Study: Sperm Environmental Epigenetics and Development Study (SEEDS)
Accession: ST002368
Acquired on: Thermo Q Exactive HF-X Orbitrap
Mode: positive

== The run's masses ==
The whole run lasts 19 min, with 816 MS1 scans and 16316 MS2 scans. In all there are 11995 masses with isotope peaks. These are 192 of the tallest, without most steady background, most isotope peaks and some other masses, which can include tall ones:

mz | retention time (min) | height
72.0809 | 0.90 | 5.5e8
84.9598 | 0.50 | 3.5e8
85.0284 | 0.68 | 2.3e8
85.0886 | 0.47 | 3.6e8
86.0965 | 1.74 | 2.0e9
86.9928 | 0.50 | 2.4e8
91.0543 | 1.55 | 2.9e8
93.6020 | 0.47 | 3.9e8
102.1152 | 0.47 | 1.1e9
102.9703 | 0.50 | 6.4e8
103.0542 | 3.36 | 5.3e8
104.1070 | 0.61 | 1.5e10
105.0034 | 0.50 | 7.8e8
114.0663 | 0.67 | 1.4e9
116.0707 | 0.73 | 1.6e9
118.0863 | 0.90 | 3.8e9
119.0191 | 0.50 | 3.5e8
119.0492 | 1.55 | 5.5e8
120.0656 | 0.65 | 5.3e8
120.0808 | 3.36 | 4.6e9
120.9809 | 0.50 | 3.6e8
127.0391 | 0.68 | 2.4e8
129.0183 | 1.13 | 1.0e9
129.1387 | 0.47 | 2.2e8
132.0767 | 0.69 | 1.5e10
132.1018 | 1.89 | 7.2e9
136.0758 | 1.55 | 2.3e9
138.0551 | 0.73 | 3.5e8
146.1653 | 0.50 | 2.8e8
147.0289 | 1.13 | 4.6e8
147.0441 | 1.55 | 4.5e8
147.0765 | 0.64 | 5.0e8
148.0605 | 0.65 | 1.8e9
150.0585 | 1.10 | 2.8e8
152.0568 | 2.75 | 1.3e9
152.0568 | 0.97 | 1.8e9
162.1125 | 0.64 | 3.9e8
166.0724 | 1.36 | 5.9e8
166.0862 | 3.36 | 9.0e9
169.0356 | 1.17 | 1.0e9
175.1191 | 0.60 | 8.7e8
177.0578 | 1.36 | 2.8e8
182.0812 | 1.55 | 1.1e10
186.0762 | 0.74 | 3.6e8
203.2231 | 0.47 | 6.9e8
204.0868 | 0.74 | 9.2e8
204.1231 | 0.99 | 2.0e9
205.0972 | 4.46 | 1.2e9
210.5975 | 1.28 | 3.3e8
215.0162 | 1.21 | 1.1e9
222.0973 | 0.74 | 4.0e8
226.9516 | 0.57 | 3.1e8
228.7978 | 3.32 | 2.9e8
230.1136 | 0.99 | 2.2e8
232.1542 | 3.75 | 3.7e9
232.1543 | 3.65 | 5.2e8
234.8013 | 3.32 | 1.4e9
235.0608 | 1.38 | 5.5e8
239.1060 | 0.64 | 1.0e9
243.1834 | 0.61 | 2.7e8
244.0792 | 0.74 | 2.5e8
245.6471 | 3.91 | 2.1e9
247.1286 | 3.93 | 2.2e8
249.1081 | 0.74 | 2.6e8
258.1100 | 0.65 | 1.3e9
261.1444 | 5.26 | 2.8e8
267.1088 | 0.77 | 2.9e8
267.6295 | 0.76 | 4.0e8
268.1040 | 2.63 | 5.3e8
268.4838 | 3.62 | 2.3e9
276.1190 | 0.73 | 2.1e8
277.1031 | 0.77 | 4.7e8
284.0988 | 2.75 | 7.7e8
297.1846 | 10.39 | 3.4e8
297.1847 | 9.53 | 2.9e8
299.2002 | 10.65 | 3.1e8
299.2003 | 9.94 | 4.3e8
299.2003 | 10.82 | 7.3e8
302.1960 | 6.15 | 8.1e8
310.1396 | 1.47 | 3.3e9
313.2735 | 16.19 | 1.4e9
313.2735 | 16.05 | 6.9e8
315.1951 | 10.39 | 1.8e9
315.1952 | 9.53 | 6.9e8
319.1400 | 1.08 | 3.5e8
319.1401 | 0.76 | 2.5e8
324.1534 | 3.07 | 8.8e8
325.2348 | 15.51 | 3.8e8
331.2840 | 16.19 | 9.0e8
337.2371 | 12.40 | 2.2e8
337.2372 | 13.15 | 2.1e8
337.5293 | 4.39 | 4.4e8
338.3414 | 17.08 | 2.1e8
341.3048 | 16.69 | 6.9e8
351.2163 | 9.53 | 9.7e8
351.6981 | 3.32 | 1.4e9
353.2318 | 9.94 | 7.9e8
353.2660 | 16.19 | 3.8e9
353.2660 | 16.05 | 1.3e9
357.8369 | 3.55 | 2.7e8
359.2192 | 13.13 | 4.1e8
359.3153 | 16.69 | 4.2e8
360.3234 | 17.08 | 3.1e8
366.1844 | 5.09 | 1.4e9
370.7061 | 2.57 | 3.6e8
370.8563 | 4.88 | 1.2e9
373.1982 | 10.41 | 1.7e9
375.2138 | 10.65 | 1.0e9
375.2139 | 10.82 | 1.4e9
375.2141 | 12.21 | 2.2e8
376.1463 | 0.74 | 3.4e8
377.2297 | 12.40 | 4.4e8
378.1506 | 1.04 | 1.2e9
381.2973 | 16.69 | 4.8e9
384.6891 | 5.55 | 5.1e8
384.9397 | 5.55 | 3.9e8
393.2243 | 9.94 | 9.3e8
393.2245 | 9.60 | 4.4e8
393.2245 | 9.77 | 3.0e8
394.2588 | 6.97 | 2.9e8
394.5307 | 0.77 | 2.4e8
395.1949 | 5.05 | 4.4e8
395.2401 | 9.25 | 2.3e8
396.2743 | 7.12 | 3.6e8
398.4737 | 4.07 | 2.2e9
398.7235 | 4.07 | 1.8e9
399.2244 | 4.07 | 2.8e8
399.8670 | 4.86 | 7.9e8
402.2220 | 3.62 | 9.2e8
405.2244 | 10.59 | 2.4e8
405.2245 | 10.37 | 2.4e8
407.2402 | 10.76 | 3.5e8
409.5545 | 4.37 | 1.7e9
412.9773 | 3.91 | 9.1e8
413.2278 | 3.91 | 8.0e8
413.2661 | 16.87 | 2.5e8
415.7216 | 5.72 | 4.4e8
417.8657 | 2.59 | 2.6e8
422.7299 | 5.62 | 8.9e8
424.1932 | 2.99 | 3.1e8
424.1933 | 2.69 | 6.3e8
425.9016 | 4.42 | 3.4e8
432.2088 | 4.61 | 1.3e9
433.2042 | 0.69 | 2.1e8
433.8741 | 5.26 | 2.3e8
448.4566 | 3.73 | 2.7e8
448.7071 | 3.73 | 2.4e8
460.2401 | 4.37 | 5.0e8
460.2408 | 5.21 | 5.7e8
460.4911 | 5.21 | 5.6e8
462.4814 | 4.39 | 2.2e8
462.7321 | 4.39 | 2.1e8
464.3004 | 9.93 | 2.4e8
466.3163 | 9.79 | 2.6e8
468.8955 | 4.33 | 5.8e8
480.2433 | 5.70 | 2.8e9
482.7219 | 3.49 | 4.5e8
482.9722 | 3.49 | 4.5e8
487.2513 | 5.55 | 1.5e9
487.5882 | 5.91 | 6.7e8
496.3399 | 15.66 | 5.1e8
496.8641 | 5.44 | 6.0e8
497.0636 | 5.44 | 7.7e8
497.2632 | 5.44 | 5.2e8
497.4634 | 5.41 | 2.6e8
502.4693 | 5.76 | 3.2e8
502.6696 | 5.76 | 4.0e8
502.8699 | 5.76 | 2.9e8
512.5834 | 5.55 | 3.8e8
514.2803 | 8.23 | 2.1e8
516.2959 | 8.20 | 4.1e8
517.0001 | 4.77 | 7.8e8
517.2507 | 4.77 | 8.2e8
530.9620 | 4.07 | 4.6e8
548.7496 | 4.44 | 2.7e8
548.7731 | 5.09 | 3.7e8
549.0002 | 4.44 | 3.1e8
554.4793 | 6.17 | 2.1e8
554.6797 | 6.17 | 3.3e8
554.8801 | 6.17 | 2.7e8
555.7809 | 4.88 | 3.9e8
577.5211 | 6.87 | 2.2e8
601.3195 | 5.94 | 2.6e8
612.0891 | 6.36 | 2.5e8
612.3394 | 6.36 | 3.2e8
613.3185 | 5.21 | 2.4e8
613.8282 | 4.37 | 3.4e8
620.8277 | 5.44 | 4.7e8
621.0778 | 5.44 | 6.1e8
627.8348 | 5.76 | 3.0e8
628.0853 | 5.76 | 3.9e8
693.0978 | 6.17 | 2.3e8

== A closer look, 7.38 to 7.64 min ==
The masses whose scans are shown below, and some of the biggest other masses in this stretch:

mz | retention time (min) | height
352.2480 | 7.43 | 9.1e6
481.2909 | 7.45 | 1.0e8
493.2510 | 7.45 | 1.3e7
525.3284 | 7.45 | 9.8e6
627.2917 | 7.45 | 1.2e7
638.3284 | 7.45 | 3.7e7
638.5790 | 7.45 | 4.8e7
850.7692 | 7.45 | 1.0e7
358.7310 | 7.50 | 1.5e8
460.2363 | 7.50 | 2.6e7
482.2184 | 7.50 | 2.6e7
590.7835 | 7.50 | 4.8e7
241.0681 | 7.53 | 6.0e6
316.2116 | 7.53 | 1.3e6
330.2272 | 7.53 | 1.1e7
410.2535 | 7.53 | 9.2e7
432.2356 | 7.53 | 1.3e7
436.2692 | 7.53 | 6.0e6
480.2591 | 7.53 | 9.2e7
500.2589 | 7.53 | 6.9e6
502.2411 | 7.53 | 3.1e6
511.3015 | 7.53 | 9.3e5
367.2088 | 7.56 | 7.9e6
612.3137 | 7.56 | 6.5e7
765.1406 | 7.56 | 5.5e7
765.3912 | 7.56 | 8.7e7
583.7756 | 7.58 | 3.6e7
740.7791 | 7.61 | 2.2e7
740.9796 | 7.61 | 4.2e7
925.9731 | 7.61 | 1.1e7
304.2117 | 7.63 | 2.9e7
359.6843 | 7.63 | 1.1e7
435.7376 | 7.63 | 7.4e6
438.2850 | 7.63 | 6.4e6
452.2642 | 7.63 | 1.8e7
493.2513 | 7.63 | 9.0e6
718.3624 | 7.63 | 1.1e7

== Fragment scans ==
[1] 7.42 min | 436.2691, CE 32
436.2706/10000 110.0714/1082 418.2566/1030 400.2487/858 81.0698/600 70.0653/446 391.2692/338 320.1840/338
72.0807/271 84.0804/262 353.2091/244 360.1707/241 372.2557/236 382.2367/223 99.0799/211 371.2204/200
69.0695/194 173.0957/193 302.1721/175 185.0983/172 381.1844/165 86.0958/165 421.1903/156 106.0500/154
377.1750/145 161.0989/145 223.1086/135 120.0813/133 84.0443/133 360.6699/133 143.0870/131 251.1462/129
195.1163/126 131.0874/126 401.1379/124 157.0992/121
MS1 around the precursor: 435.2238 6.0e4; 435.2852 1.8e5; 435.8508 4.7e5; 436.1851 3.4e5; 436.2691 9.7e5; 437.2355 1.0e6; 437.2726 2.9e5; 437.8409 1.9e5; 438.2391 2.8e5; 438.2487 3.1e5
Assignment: Tentative composition C24H38NO6+.

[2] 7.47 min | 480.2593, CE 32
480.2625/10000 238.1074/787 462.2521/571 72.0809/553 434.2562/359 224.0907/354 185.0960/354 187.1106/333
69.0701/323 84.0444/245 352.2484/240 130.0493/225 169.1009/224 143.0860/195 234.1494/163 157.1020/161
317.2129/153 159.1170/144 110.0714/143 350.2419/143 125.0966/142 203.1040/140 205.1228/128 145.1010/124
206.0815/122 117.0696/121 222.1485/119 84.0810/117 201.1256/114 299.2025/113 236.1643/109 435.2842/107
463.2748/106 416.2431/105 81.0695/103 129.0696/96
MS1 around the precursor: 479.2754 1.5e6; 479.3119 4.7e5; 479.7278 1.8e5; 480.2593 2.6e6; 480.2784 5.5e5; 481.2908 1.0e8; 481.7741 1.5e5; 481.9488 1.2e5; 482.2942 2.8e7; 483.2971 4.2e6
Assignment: Tentative composition C25H38NO8+.
Peaks:
- 480.2625 = C25H38NO8+ (precursor)
- 416.2431 = C24H34NO5+ (loss of CH2O2 + H2O)
- 352.2484 = C20H34NO4+
- 317.2129 = C23H27N+•
- 238.1074 = C12H16NO4+
- 236.1643 = C14H22NO2+
- 234.1494 = C14H20NO2+
- 222.1485 = C13H20NO2+
- 206.0815 = C11H12NO3+
- 205.1228 = C13H17O2+
- 185.0960 = C13H13O+
- 169.1009 = C13H13+
- 159.1170 = C12H15+
- 157.1020 = C12H13+
- 145.1010 = C11H13+
- 143.0860 = C11H11+
- 130.0493 = C5H8NO3+
- 129.0696 = C10H9+
- 125.0966 = C8H13O+
- 117.0696 = C9H9+
- 84.0810 = C5H10N+
- 84.0444 = C4H6NO+
- 81.0695 = C6H9+
- 72.0809 = C4H10N+
- 69.0701 = C5H9+

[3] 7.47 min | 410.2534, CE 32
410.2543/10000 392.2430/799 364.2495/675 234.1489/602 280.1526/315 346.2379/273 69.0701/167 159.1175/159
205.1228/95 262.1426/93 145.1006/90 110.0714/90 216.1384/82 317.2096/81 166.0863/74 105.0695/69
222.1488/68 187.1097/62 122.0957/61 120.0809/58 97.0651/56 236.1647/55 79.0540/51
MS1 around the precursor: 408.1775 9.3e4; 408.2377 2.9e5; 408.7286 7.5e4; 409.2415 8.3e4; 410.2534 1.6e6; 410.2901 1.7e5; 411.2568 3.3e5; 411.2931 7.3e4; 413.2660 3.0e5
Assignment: Ion C22H36NO6+, likely [M+H]+ of C22H35NO6; structure open.
Peaks:
- 410.2543 = C22H36NO6+ (precursor)
- 392.2430 = C22H34NO5+ (loss of H2O)
- 364.2495 = C21H34NO4+ (loss of CH2O2)
- 346.2379 = C21H32NO3+ (loss of CH2O2 + H2O)
- 236.1647 = C14H22NO2+
- 234.1489 = C14H20NO2+
- 222.1488 = C13H20NO2+
- 216.1384 = C14H18NO+
- 205.1228 = C13H17O2+
- 166.0863 = C9H12NO2+
- 159.1175 = C12H15+
- 145.1006 = C11H13+
- 122.0957 = C8H12N+
- 120.0809 = C8H10N+
- 105.0695 = C8H9+
- 97.0651 = C6H9O+
- 79.0540 = C6H7+
- 69.0701 = C5H9+

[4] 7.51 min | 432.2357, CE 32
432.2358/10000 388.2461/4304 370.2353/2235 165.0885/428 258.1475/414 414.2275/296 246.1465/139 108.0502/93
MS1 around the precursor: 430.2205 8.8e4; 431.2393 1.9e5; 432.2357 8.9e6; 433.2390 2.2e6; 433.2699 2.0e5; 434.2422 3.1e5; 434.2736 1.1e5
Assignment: Appears at about the same time as scan 3, and together they fit one molecule, C22H35NO6, as [M+H]+ there and [M+Na]+ here. The ion is then C22H35NNaO6+.
Peaks:
- 432.2358 = C22H35NNaO6+ (precursor)
- 388.2461 = C21H35NNaO4+ (loss of CO2)
- 370.2353 = C21H33NNaO3+ (loss of CH2O3)
- 258.1475 = C14H21NNaO2+
- 165.0885 = C8H14NaO2+

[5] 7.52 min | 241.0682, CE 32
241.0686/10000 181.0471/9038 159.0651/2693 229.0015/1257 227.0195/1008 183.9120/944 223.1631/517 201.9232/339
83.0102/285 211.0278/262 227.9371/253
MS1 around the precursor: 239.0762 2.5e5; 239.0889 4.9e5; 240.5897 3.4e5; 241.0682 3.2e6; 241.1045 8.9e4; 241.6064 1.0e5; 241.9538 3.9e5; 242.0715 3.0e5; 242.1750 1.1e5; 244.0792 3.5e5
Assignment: Likely triacetin, CC(=O)OCC(COC(C)=O)OC(C)=O (C9H14O6, [M+Na]+). This scan alone may not settle the call.
Possible structures for C9H14O6 [M+Na]+ (probability):
- triacetin, CC(=O)OCC(COC(C)=O)OC(C)=O, p=0.79
- 1,1-diacetyloxypropan-2-yl acetate, CC(=O)OC(C)C(OC(C)=O)OC(C)=O, p=0.03
- something else, p=0.18
Peaks:
- 241.0686 = C9H14NaO6+ (precursor)
- 181.0471 = C7H10NaO4+ (loss of C2H4O2)
- 159.0651 = C7H11O4+ (loss of C2H3NaO2)

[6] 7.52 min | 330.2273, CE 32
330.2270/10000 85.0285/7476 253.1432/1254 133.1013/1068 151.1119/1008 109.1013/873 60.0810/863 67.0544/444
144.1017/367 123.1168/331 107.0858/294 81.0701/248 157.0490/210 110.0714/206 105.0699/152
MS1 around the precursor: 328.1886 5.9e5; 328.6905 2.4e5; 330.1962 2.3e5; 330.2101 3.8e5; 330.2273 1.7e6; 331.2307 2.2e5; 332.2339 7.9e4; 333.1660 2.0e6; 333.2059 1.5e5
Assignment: [M+H]+ of CAR 10:1;O, C17H31NO5 (rule-based lipid annotation). Only the carbons, unsaturation and extra oxygens of the chain are known.
Peaks:
- 330.2270 = C17H32NO5+ (precursor)
- 253.1432 = C14H21O4+
- 151.1119 = C10H15O+
- 144.1017 = C7H14NO2+
- 133.1013 = C10H13+
- 123.1168 = C9H15+
- 109.1013 = C8H13+
- 85.0285 = C4H5O2+
- 67.0544 = C5H7+
- 60.0810 = C3H10N+

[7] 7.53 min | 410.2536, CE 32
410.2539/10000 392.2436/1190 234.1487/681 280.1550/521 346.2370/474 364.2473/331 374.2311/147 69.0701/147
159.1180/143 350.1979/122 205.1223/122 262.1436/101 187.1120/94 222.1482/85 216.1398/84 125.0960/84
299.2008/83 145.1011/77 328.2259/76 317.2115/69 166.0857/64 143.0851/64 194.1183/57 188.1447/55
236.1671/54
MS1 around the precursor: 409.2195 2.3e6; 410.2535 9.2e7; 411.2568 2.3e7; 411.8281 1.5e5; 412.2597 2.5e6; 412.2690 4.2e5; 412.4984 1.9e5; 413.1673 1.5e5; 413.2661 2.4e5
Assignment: Ion C22H36NO6+, likely [M+H]+ of C22H35NO6; structure open.
Peaks:
- 410.2539 = C22H36NO6+ (precursor)
- 392.2436 = C22H34NO5+ (loss of H2O)
- 364.2473 = C21H34NO4+ (loss of CH2O2)
- 346.2370 = C21H32NO3+ (loss of CH2O2 + H2O)
- 317.2115 = C20H29O3+ (loss of C2H7NO3)
- 299.2008 = C20H27O2+
- 280.1550 = C15H22NO4+
- 262.1436 = C15H20NO3+
- 234.1487 = C14H20NO2+
- 222.1482 = C13H20NO2+
- 205.1223 = C13H17O2+
- 194.1183 = C11H16NO2+
- 187.1120 = C13H15O+
- 166.0857 = C9H12NO2+
- 145.1011 = C11H13+
- 143.0851 = C11H11+
- 125.0960 = C8H13O+
- 69.0701 = C5H9+

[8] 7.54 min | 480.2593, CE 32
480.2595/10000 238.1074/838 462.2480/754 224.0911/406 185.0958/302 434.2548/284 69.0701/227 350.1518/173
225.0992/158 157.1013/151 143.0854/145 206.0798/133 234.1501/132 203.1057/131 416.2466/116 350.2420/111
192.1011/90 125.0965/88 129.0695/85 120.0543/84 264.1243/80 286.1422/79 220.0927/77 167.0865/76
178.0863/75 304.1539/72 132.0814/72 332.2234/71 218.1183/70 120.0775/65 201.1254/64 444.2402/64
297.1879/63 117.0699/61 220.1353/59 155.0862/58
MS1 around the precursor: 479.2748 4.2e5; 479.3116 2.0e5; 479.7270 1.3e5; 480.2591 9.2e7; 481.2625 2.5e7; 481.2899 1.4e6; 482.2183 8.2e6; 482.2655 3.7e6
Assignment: The ion is C25H38NO8+.
Peaks:
- 480.2595 = C25H38NO8+ (precursor)
- 462.2480 = C25H36NO7+ (loss of H2O)
- 434.2548 = C24H36NO6+ (loss of CH2O2)
- 350.1518 = C22H22O4+•
- 332.2234 = C20H30NO3+
- 304.1539 = C17H22NO4+
- 264.1243 = C14H18NO4+
- 238.1074 = C12H16NO4+
- 225.0992 = C11H15NO4+•
- 224.0911 = C11H14NO4+
- 218.1183 = C13H16NO2+
- 192.1011 = C11H14NO2+
- 185.0958 = C13H13O+
- 178.0863 = C10H12NO2+
- 167.0865 = C13H11+
- 157.1013 = C12H13+
- 155.0862 = C12H11+
- 143.0854 = C11H11+
- 132.0814 = C9H10N+
- 129.0695 = C10H9+
- 125.0965 = C8H13O+
- 117.0699 = C9H9+
- 69.0701 = C5H9+

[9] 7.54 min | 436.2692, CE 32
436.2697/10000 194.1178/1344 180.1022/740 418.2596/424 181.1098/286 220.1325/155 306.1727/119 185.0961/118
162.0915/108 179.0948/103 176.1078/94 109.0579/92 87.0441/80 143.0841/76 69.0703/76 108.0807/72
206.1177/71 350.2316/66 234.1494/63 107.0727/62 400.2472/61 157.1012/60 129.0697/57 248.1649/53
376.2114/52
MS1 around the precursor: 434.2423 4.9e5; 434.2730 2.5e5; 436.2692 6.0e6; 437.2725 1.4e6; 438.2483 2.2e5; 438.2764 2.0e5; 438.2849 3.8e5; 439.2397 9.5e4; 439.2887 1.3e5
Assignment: Tentative composition C24H38NO6+.
Possible structures for C24H37NO6 [M+H]+ (probability):
- CCC(CC1(C)CC(CC)C(C(CC)c2cc[n+](C)cc2C(=O)[O-])O1)C(O)CC(=O)O, p=0.13
- something else, p=0.87
Peaks:
- 436.2697 = C24H38NO6+ (precursor)
- 418.2596 = C24H36NO5+ (loss of H2O)
- 400.2472 = C24H34NO4+ (loss of 2 H2O)
- 350.2316 = C20H32NO4+ (loss of C4H6O2)
- 234.1494 = C14H20NO2+
- 220.1325 = C13H18NO2+
- 206.1177 = C12H16NO2+
- 194.1178 = C11H16NO2+
- 185.0961 = C13H13O+
- 181.1098 = C10H15NO2+•
- 180.1022 = C10H14NO2+
- 176.1078 = C11H14NO+
- 162.0915 = C10H12NO+
- 157.1012 = C12H13+
- 129.0697 = C10H9+
- 108.0807 = C7H10N+
- 87.0441 = C4H7O2+
- 69.0703 = C5H9+

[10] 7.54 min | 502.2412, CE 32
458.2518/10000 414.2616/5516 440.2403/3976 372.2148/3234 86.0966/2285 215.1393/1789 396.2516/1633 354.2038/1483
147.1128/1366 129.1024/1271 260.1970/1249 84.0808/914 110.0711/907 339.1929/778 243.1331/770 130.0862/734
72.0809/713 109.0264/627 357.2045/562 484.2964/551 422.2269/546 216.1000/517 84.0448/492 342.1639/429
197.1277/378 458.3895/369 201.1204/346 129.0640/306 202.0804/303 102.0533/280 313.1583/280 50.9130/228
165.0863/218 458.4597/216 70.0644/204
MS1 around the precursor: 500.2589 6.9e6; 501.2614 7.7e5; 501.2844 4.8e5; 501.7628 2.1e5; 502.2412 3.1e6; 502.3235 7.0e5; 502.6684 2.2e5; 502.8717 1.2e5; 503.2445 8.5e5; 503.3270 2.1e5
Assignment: Ion C25H37NNaO8+, likely [M+Na]+ of C25H37NO8; structure open.
Peaks:
- 458.2518 = C24H37NNaO6+ (loss of CO2)
- 440.2403 = C24H35NNaO5+ (loss of CH2O3)
- 414.2616 = C23H37NNaO4+ (loss of C2O4)
- 396.2516 = C23H35NNaO3+
- 372.2148 = C20H31NNaO4+
- 357.2045 = C20H30NaO4+
- 354.2038 = C20H29NNaO3+
- 339.1929 = C20H28NaO3+
- 216.1000 = C11H15NNaO2+
- 130.0862 = C6H12NO2+
- 109.0264 = C4H6NaO2+
- 86.0966 = C5H12N+
- 84.0808 = C5H10N+
- 84.0448 = C4H6NO+
- 72.0809 = C4H10N+

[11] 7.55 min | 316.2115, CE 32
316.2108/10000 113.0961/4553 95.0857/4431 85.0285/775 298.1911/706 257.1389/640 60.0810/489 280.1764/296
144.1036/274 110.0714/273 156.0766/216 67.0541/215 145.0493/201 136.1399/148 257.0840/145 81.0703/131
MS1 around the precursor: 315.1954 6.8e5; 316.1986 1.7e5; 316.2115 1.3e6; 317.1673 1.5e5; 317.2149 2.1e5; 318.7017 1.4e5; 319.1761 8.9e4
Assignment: Ion C16H30NO5+, likely [M+H]+ of C16H29NO5; structure open.
Peaks:
- 316.2108 = C16H30NO5+ (precursor)
- 257.1389 = C13H21O5+ (loss of C3H9N)
- 145.0493 = C6H9O4+
- 113.0961 = C7H13O+
- 95.0857 = C7H11+
- 85.0285 = C4H5O2+
- 67.0541 = C5H7+
- 60.0810 = C3H10N+

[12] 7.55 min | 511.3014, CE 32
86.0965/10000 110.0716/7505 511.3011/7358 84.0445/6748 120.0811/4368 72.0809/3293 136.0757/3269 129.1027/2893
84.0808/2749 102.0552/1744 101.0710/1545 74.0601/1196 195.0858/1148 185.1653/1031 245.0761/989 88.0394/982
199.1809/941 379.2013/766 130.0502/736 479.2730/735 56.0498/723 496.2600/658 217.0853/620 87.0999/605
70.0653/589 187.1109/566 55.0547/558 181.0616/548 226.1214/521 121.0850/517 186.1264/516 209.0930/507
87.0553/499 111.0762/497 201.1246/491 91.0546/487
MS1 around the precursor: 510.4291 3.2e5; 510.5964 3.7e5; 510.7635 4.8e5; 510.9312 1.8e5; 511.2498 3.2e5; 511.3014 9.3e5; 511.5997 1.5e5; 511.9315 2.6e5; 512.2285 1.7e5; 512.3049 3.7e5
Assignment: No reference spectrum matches. Formula: undetermined. Fragments with one fitting formula: 136.0757 C8H10NO+, 130.0502 C5H8NO3+, 129.1027 C6H13N2O+, 120.0811 C8H10N+, 110.0716 C5H8N3+, 102.0552 C4H8NO2+, 101.0710 C4H9N2O+, 88.0394 C3H6NO2+, 86.0965 C5H12N+, 84.0808 C5H10N+, 84.0445 C4H6NO+, 74.0601 C3H8NO+, 72.0809 C4H10N+, 70.0653 C4H8N+, 56.0498 C3H6N+, 55.0547 C4H7+. Possible markers: 136.0757 (tyrosine immonium), 120.0811 (phenylalanine immonium), 110.0716 (histidine immonium). The spectrum may be mixed.

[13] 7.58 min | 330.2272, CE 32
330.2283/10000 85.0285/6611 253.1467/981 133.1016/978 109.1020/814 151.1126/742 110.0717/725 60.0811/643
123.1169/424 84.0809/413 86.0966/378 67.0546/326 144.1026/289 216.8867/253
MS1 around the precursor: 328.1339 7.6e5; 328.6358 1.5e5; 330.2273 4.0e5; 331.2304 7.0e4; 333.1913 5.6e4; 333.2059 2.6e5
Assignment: Level 3: CAR 10:1;O | C17H31NO5 | [M+H]+. Only the carbons, unsaturation and extra oxygens of the chain are known.
Peaks:
- 330.2283 = C17H32NO5+ (precursor)
- 151.1126 = C10H15O+
- 144.1026 = C7H14NO2+
- 133.1016 = C10H13+
- 123.1169 = C9H15+
- 109.1020 = C8H13+
- 86.0966 = C5H12N+
- 85.0285 = C4H5O2+
- 84.0809 = C5H10N+
- 67.0546 = C5H7+
- 60.0811 = C3H10N+

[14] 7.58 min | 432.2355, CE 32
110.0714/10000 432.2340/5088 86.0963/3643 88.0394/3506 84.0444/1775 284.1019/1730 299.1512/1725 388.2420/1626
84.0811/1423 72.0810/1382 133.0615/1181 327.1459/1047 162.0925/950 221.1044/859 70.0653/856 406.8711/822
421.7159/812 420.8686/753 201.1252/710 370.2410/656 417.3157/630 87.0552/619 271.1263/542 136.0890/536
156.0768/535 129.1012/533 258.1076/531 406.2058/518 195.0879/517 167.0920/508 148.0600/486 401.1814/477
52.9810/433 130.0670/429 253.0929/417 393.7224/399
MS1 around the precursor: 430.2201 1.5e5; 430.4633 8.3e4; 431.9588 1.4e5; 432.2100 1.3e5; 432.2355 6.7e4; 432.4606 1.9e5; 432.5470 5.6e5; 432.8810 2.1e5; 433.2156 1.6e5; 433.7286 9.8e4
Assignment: Comes out with scan 3, and together they fit one molecule, C22H35NO6, as [M+H]+ there and [M+Na]+ here. The ion is then C22H35NNaO6+.

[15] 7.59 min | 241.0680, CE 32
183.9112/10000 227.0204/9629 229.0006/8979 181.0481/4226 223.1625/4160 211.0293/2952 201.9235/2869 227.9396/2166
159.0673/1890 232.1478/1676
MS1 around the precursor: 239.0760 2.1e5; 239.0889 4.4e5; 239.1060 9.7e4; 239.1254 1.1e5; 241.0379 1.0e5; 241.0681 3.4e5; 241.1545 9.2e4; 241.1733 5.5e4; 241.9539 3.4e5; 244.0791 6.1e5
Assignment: The ion is C9H14NaO6+. Much of the strong signal is not assigned to this ion.

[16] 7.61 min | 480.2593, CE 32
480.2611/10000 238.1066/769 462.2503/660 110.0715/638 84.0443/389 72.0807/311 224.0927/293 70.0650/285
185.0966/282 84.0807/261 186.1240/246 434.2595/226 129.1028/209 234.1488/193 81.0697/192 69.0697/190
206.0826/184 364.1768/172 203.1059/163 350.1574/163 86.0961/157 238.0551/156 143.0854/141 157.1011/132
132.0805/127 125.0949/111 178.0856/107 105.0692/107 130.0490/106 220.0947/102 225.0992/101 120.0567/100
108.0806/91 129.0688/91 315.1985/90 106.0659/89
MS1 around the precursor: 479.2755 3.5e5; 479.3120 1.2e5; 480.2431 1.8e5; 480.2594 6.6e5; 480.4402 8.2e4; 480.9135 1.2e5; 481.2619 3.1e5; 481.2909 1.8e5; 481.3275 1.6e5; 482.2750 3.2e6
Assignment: Elutes with scan 10, and the two masses fit one molecule, C25H37NO8, as [M+Na]+ there and [M+H]+ here. So this ion is probably C25H38NO8+.
Peaks:
- 480.2611 = C25H38NO8+ (precursor)
- 462.2503 = C25H36NO7+ (loss of H2O)
- 364.1768 = C19H26NO6+
- 315.1985 = C23H25N+•
- 238.1066 = C12H16NO4+
- 238.0551 = C7H12NO8+
- 234.1488 = C14H20NO2+
- 225.0992 = C11H15NO4+•
- 224.0927 = C11H14NO4+
- 203.1059 = C13H15O2+
- 185.0966 = C13H13O+
- 178.0856 = C10H12NO2+
- 157.1011 = C12H13+
- 143.0854 = C11H11+
- 132.0805 = C9H10N+
- 120.0567 = C8H8O+•
- 108.0806 = C7H10N+
- 106.0659 = C7H8N+
- 105.0692 = C8H9+
- 86.0961 = C5H12N+
- 84.0807 = C5H10N+
- 84.0443 = C4H6NO+
- 81.0697 = C6H9+
- 72.0807 = C4H10N+
- 70.0650 = C4H8N+
- 69.0697 = C5H9+

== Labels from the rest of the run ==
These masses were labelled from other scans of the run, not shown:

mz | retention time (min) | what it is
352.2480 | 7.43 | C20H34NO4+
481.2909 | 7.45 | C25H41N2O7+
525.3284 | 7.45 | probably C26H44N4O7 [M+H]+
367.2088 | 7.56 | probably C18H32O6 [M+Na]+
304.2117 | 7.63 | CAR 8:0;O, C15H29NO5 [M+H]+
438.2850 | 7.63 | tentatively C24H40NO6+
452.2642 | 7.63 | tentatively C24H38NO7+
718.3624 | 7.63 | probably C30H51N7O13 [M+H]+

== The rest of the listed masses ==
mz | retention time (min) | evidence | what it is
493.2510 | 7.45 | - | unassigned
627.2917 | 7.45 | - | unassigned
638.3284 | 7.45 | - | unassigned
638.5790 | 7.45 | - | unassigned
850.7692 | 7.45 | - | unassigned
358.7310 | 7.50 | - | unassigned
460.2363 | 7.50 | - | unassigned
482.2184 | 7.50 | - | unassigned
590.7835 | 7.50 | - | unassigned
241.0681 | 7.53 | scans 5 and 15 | likely triacetin, C9H14O6 [M+Na]+
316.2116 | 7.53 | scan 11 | probably C16H29NO5 [M+H]+
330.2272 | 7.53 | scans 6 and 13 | CAR 10:1;O, C17H31NO5 [M+H]+
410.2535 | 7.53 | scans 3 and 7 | probably C22H35NO6 [M+H]+
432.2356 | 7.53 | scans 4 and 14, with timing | probably [M+Na]+ of the molecule that gives 410.2535 (C22H35NO6)
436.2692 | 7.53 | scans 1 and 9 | tentatively C24H38NO6+
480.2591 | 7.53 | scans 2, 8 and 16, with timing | probably [M+H]+ of the molecule that gives 502.2411 (C25H37NO8)
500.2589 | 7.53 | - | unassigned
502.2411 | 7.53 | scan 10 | probably C25H37NO8 [M+Na]+
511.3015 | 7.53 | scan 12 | unassigned
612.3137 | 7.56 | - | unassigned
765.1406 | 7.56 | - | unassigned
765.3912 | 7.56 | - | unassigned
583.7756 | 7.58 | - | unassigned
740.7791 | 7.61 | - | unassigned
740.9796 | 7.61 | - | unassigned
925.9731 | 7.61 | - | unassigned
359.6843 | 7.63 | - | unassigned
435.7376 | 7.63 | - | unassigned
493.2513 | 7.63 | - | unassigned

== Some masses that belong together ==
- At 7.53 min, 2 masses probably come from one molecule, C22H35NO6: 410.2535 [M+H]+ and 432.2356 [M+Na]+.
- At 7.53 min, 2 masses probably come from one molecule, C25H37NO8: 502.2411 [M+Na]+ and 480.2591 [M+H]+.